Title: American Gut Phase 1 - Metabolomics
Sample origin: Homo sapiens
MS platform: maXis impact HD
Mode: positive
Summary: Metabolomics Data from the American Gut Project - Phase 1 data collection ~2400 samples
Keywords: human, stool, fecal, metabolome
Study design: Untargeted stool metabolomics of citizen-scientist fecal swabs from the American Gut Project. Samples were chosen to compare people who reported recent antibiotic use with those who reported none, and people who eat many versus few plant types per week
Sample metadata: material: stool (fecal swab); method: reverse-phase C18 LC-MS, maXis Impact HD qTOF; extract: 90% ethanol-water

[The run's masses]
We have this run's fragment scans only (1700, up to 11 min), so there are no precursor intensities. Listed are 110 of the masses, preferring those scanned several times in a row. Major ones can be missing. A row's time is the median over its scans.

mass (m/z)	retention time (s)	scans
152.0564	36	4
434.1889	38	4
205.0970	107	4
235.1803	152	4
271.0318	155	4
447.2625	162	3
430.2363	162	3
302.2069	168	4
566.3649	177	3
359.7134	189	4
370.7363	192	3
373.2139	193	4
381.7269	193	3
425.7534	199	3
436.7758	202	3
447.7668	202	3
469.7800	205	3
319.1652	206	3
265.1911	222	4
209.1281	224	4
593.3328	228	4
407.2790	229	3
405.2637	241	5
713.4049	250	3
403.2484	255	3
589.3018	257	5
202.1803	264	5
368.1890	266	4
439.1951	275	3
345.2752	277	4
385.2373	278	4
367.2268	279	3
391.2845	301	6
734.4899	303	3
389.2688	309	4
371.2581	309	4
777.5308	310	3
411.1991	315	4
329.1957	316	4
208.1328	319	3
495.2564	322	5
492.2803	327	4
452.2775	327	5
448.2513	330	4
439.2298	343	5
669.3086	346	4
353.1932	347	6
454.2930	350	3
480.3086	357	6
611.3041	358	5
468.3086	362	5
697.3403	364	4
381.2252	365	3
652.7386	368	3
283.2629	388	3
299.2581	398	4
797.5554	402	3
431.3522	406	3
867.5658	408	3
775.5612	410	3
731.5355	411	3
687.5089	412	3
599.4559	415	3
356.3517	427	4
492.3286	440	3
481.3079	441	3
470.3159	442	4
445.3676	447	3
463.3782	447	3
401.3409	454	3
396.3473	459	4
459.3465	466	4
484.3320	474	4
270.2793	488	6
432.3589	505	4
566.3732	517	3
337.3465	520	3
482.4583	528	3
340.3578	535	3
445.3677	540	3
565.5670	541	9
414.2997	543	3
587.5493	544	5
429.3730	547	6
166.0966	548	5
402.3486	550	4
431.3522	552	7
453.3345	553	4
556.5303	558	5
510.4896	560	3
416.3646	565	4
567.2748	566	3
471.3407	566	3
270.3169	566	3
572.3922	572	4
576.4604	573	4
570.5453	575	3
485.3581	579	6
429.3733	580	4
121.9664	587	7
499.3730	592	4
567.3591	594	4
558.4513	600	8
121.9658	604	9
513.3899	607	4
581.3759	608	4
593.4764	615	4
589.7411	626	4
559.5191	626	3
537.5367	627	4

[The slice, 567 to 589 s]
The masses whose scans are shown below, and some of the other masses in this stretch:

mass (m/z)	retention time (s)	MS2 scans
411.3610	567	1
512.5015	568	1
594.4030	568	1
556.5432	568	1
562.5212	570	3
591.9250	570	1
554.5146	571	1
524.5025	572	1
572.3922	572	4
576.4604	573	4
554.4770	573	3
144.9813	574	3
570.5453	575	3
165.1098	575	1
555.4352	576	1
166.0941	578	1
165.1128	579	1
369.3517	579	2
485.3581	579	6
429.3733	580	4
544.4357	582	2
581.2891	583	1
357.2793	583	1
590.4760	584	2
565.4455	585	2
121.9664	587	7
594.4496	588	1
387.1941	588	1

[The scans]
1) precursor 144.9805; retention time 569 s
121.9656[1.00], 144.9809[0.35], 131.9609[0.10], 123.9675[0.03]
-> Likely inorganic or metal-containing ion. (p = 0.80)

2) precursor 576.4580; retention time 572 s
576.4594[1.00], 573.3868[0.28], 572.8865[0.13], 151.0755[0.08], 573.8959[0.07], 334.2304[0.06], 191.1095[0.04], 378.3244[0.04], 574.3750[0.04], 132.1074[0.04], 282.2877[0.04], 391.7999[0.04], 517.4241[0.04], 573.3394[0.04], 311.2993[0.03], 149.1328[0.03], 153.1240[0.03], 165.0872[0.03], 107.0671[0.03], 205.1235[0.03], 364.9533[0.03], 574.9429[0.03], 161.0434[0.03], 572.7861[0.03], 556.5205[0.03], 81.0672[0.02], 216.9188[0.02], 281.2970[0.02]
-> Tentative composition C33H63NNaO5+. Another ion of the same compound would help confirm this.

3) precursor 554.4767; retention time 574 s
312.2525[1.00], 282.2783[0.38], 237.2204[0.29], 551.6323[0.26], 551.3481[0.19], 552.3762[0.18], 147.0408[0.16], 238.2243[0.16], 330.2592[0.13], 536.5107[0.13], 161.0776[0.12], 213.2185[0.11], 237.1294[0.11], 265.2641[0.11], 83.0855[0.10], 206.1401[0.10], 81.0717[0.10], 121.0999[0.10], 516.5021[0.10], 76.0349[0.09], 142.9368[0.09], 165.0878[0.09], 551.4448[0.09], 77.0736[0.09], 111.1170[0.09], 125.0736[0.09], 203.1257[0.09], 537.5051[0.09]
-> Tentative composition C33H64NO5+. (p = 0.82).
Possible structures for C33H63NO5 [M+H]+ (probability):
- Topostin B-553, CCCCCCCCCCCCCC(CC(=O)NCC(=O)O)OC(=O)CCCCCCCCCCCC(C)C: 19%
- 2-(9-tetradecanoyloxyheptadecanoylamino)acetic acid, CCCCCCCCCCCCCC(=O)OC(CCCCCCCC)CCCCCCCC(=O)NCC(=O)O: 4%
- 2-(9-undecanoyloxyicosanoylamino)acetic acid, CCCCCCCCCCCC(CCCCCCCC(=O)NCC(=O)O)OC(=O)CCCCCCCCCC: 4%
- 2-(7-octadecanoyloxytridecanoylamino)acetic acid, CCCCCCCCCCCCCCCCCC(=O)OC(CCCCCC)CCCCCC(=O)NCC(=O)O: 4%
- 2-(8-heptadecanoyloxytetradecanoylamino)acetic acid, CCCCCCCCCCCCCCCCC(=O)OC(CCCCCC)CCCCCCC(=O)NCC(=O)O: 4%
- not listed: 65%
Peak formulas, by exact mass:
- 312.2525 C18H34NO3+
- 282.2783 C18H36NO+
- 237.2204 C16H29O+
- 111.1170 C8H15+
- 83.0855 C6H11+

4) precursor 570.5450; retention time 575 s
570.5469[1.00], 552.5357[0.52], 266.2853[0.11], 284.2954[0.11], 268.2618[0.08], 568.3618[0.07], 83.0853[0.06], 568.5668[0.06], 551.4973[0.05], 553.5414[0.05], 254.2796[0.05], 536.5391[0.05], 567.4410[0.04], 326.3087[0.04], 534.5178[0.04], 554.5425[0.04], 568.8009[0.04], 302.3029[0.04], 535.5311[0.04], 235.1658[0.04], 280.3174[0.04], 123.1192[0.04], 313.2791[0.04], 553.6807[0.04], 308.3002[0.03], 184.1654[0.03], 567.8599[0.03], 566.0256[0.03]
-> Likely the lipid Cer 35:0;O3 (C35H71NO4, [M+H]+). (p = 0.75).
Peak formulas, by exact mass:
- 570.5469 precursor
- 552.5357 C35H70NO3+
- 284.2954 C18H38NO+
- 83.0853 C6H11+

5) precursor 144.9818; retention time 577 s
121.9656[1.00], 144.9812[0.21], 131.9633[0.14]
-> Tentative composition C2H7ClO3P+. A better scan would help confirm this. Some main peaks are unassigned, so the spectrum may be mixed.

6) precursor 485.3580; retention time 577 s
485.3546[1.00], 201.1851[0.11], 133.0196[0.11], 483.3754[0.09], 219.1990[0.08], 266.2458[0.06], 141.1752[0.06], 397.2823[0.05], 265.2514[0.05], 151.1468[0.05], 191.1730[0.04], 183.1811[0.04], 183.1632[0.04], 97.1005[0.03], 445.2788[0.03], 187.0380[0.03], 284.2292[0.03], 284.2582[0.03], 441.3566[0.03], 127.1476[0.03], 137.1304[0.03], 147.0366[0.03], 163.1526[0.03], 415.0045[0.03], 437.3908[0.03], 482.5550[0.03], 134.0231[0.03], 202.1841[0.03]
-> Fragments with one fitting formula: 127.1476 C9H19+, 97.1005 C7H13+.

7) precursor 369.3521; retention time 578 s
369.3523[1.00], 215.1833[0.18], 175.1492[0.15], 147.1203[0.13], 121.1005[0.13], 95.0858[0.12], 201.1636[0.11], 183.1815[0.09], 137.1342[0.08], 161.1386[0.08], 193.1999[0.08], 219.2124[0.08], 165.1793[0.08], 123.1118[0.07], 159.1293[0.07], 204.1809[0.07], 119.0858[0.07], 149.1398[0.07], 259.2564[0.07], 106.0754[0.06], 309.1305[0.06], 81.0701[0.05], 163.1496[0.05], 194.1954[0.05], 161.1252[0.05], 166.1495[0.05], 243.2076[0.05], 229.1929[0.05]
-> Tentative composition C27H45+.

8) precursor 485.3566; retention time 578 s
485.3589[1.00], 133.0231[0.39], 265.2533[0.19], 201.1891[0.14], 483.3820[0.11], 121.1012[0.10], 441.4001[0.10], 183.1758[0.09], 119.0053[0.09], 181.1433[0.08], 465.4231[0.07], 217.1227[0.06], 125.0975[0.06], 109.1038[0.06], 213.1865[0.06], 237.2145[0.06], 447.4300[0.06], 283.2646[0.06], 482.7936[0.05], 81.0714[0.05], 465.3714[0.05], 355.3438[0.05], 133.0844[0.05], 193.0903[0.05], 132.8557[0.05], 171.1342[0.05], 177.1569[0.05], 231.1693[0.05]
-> Fragments with one fitting formula: 121.1012 C9H13+.

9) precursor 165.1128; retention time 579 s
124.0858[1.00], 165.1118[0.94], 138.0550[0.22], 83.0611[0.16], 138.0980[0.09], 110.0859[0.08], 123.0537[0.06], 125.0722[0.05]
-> Tentative composition C8H13N4+. A better scan would help confirm this. (p = 0.59).
Peak formulas, by exact mass:
- 165.1118 precursor
- 124.0858 C6H10N3+
- 83.0611 C4H7N2+

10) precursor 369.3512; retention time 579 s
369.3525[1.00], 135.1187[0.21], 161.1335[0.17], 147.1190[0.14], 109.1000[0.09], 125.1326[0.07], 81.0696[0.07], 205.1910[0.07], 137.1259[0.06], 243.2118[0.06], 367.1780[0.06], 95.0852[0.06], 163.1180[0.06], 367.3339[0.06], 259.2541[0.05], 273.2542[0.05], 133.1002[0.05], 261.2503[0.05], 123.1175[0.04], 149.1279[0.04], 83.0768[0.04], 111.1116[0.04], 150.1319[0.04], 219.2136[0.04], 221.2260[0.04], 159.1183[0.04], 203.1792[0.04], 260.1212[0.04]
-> Composition C27H45+; not identified further.

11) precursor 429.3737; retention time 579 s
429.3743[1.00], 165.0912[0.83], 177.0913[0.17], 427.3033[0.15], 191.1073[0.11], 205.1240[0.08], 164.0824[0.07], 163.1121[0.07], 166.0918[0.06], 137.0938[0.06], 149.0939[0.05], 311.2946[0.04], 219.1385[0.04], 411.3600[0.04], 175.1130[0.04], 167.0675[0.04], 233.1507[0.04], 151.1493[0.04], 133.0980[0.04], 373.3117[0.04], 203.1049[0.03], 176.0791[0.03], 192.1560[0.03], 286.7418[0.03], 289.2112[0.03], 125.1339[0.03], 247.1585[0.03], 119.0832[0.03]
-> C29H49O2+; most likely C29H48O2 as [M+H]+. No structure assigned. (p = 0.86). Class: Prenol lipids.
Possible structures for C29H48O2 [M+H]+ (probability):
- Cc1c(C)c2c(c(C)c1O)CCC(C)(C=CCC(C)CCCC(C)CCCC(C)C)O2: 25%
- Cc1c(C)c2c(c(C)c1O)CCC(C)(CCCC(C)CCCC(C)CCC1CC1C)O2: 4%
- C=C(C)C(CCC(C)CCCC(C)C)CCC1(C)CCc2c(C)c(O)c(C)c(C)c2O1: 3%
- not listed: 68%
Peak formulas, by exact mass:
- 429.3743 precursor
- 411.3600 C29H47O+
- 311.2946 C20H39O2+
- 219.1385 C14H19O2+
- 191.1073 C12H15O2+
- 177.0913 C11H13O2+
- 165.0912 C10H13O2+
- 163.1121 C11H15O+

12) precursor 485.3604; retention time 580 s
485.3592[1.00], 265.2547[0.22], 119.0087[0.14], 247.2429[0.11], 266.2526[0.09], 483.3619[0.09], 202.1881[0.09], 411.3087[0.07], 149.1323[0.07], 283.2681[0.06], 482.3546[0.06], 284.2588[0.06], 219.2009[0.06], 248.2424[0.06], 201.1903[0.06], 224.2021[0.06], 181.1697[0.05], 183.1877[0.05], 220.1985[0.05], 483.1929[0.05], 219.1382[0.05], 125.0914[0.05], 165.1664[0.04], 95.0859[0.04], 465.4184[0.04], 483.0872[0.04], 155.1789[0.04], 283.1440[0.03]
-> Fragments with one fitting formula: 155.1789 C11H23+, 149.1323 C11H17+, 95.0859 C7H11+.

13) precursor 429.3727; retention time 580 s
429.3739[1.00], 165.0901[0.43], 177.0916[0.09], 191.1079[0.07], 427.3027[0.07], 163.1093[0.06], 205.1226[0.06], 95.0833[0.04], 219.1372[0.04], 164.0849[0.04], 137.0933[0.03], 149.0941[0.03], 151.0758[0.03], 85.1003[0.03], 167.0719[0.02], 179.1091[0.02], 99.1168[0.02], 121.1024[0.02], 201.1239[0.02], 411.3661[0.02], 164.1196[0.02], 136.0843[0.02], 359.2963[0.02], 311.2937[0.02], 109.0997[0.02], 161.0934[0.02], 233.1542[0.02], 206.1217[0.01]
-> Composition C29H49O2+; not identified further. A better scan would help confirm this. (p = 0.96).
Peak formulas, by exact mass:
- 429.3739 precursor
- 219.1372 C14H19O2+
- 205.1226 C13H17O2+
- 177.0916 C11H13O2+
- 165.0901 C10H13O2+
- 151.0758 C9H11O2+
- 99.1168 C7H15+
- 85.1003 C6H13+

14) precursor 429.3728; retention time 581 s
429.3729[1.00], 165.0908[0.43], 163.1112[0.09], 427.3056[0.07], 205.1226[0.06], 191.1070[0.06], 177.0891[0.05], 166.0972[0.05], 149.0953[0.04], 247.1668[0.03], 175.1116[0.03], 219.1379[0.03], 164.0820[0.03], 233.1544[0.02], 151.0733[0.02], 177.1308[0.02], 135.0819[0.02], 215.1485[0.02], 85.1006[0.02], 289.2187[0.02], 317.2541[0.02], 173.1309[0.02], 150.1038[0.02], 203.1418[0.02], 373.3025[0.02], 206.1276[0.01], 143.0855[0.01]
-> C29H49O2+; most likely C29H48O2 as [M+H]+. No structure assigned. (p = 0.71). Class: Prenol lipids.
Peak formulas, by exact mass:
- 429.3729 precursor
- 219.1379 C14H19O2+
- 205.1226 C13H17O2+
- 191.1070 C12H15O2+
- 175.1116 C12H15O+
- 165.0908 C10H13O2+
- 163.1112 C11H15O+
- 149.0953 C10H13O+

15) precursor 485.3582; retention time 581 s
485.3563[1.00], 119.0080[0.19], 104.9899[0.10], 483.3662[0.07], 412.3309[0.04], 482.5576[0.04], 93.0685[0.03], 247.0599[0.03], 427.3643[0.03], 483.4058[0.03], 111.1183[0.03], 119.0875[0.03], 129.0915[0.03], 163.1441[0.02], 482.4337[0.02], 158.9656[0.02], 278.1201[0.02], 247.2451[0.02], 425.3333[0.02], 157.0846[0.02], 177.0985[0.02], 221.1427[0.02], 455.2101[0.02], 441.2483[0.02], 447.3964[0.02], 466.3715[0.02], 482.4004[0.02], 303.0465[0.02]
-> Fragments with one fitting formula: 163.1441 C7H19N2O2+, 129.0915 C7H13O2+.

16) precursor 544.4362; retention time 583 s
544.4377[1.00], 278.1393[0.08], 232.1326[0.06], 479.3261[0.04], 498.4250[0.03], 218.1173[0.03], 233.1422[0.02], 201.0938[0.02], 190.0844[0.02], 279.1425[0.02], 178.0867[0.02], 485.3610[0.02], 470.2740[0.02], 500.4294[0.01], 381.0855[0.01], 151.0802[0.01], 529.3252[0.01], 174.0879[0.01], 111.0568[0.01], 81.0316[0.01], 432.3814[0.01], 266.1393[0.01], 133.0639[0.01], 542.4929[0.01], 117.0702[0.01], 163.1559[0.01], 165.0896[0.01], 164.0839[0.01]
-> Tentative composition C34H58NO4+.

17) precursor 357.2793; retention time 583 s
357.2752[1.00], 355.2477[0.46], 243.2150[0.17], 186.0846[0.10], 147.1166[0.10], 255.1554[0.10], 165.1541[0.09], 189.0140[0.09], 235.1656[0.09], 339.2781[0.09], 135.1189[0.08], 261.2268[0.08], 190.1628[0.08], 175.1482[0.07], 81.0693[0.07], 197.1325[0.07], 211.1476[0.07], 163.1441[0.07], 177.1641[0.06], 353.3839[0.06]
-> Fragments with one fitting formula: 147.1166 C11H15+, 81.0693 C6H9+.

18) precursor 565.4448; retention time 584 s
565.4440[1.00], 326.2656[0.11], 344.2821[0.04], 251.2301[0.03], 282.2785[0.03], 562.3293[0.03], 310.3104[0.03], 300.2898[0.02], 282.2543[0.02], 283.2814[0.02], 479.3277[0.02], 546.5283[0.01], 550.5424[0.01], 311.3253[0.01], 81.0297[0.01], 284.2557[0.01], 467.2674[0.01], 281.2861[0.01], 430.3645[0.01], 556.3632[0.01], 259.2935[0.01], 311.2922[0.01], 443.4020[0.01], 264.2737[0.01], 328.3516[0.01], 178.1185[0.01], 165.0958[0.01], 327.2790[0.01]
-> Tentative composition C32H62NaO6+. Another ion of the same compound would help confirm this.

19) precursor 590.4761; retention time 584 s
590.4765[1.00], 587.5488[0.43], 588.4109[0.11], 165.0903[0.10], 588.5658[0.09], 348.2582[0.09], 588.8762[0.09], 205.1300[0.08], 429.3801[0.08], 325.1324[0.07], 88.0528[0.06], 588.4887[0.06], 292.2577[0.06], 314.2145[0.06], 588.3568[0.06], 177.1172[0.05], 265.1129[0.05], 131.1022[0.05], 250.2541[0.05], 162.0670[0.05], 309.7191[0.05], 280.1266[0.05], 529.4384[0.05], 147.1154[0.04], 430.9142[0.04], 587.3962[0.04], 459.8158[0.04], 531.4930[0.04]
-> Tentative composition C34H65NNaO5+. Another ion of the same compound would help confirm this.

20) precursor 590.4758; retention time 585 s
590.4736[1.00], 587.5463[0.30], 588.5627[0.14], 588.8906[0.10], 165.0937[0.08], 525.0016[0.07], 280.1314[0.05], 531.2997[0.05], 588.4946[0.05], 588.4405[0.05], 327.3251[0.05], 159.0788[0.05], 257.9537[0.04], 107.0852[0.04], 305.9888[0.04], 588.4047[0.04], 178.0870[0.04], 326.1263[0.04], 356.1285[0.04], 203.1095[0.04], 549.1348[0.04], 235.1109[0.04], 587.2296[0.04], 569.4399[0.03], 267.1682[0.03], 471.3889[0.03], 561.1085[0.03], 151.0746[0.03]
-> Tentative composition C34H65NNaO5+. Another ion of the same compound would help confirm this.

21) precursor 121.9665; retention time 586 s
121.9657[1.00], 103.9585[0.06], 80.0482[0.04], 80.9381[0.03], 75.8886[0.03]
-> Likely inorganic or metal-containing ion. (p = 0.65)

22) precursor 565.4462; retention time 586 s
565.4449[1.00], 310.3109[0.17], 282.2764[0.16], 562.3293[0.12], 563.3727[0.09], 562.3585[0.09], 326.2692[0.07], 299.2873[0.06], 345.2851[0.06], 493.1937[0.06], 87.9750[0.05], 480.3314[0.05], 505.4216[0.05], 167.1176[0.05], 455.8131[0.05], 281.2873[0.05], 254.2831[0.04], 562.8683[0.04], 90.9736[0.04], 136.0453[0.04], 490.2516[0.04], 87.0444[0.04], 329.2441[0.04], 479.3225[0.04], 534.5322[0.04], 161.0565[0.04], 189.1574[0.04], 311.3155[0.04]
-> Tentative composition C32H62NaO6+. Another ion of the same compound would help confirm this.

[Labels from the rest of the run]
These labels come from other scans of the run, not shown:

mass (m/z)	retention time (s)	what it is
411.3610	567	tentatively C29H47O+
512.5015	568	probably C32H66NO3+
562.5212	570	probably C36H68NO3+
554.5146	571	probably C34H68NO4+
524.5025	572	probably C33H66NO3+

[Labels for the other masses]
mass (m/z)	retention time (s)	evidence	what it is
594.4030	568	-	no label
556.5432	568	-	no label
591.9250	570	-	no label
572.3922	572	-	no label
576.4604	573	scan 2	tentatively C33H63NNaO5+
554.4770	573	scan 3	tentatively C33H64NO5+
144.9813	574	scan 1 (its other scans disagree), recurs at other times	probably an inorganic or metal-containing ion (perhaps background, or a peak's tail)
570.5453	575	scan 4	likely Cer 35:0;O3, C35H71NO4 [M+H]+
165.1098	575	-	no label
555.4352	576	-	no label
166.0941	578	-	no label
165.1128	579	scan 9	tentatively C8H13N4+
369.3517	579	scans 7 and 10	tentatively C27H45+
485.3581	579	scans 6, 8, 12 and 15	no label
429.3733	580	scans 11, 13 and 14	probably C29H48O2 [M+H]+
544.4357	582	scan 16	tentatively C34H58NO4+
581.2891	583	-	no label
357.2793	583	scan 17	no label
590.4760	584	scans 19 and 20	tentatively C34H65NNaO5+
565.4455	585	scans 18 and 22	tentatively C32H62NaO6+
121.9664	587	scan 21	probably an inorganic or metal-containing ion
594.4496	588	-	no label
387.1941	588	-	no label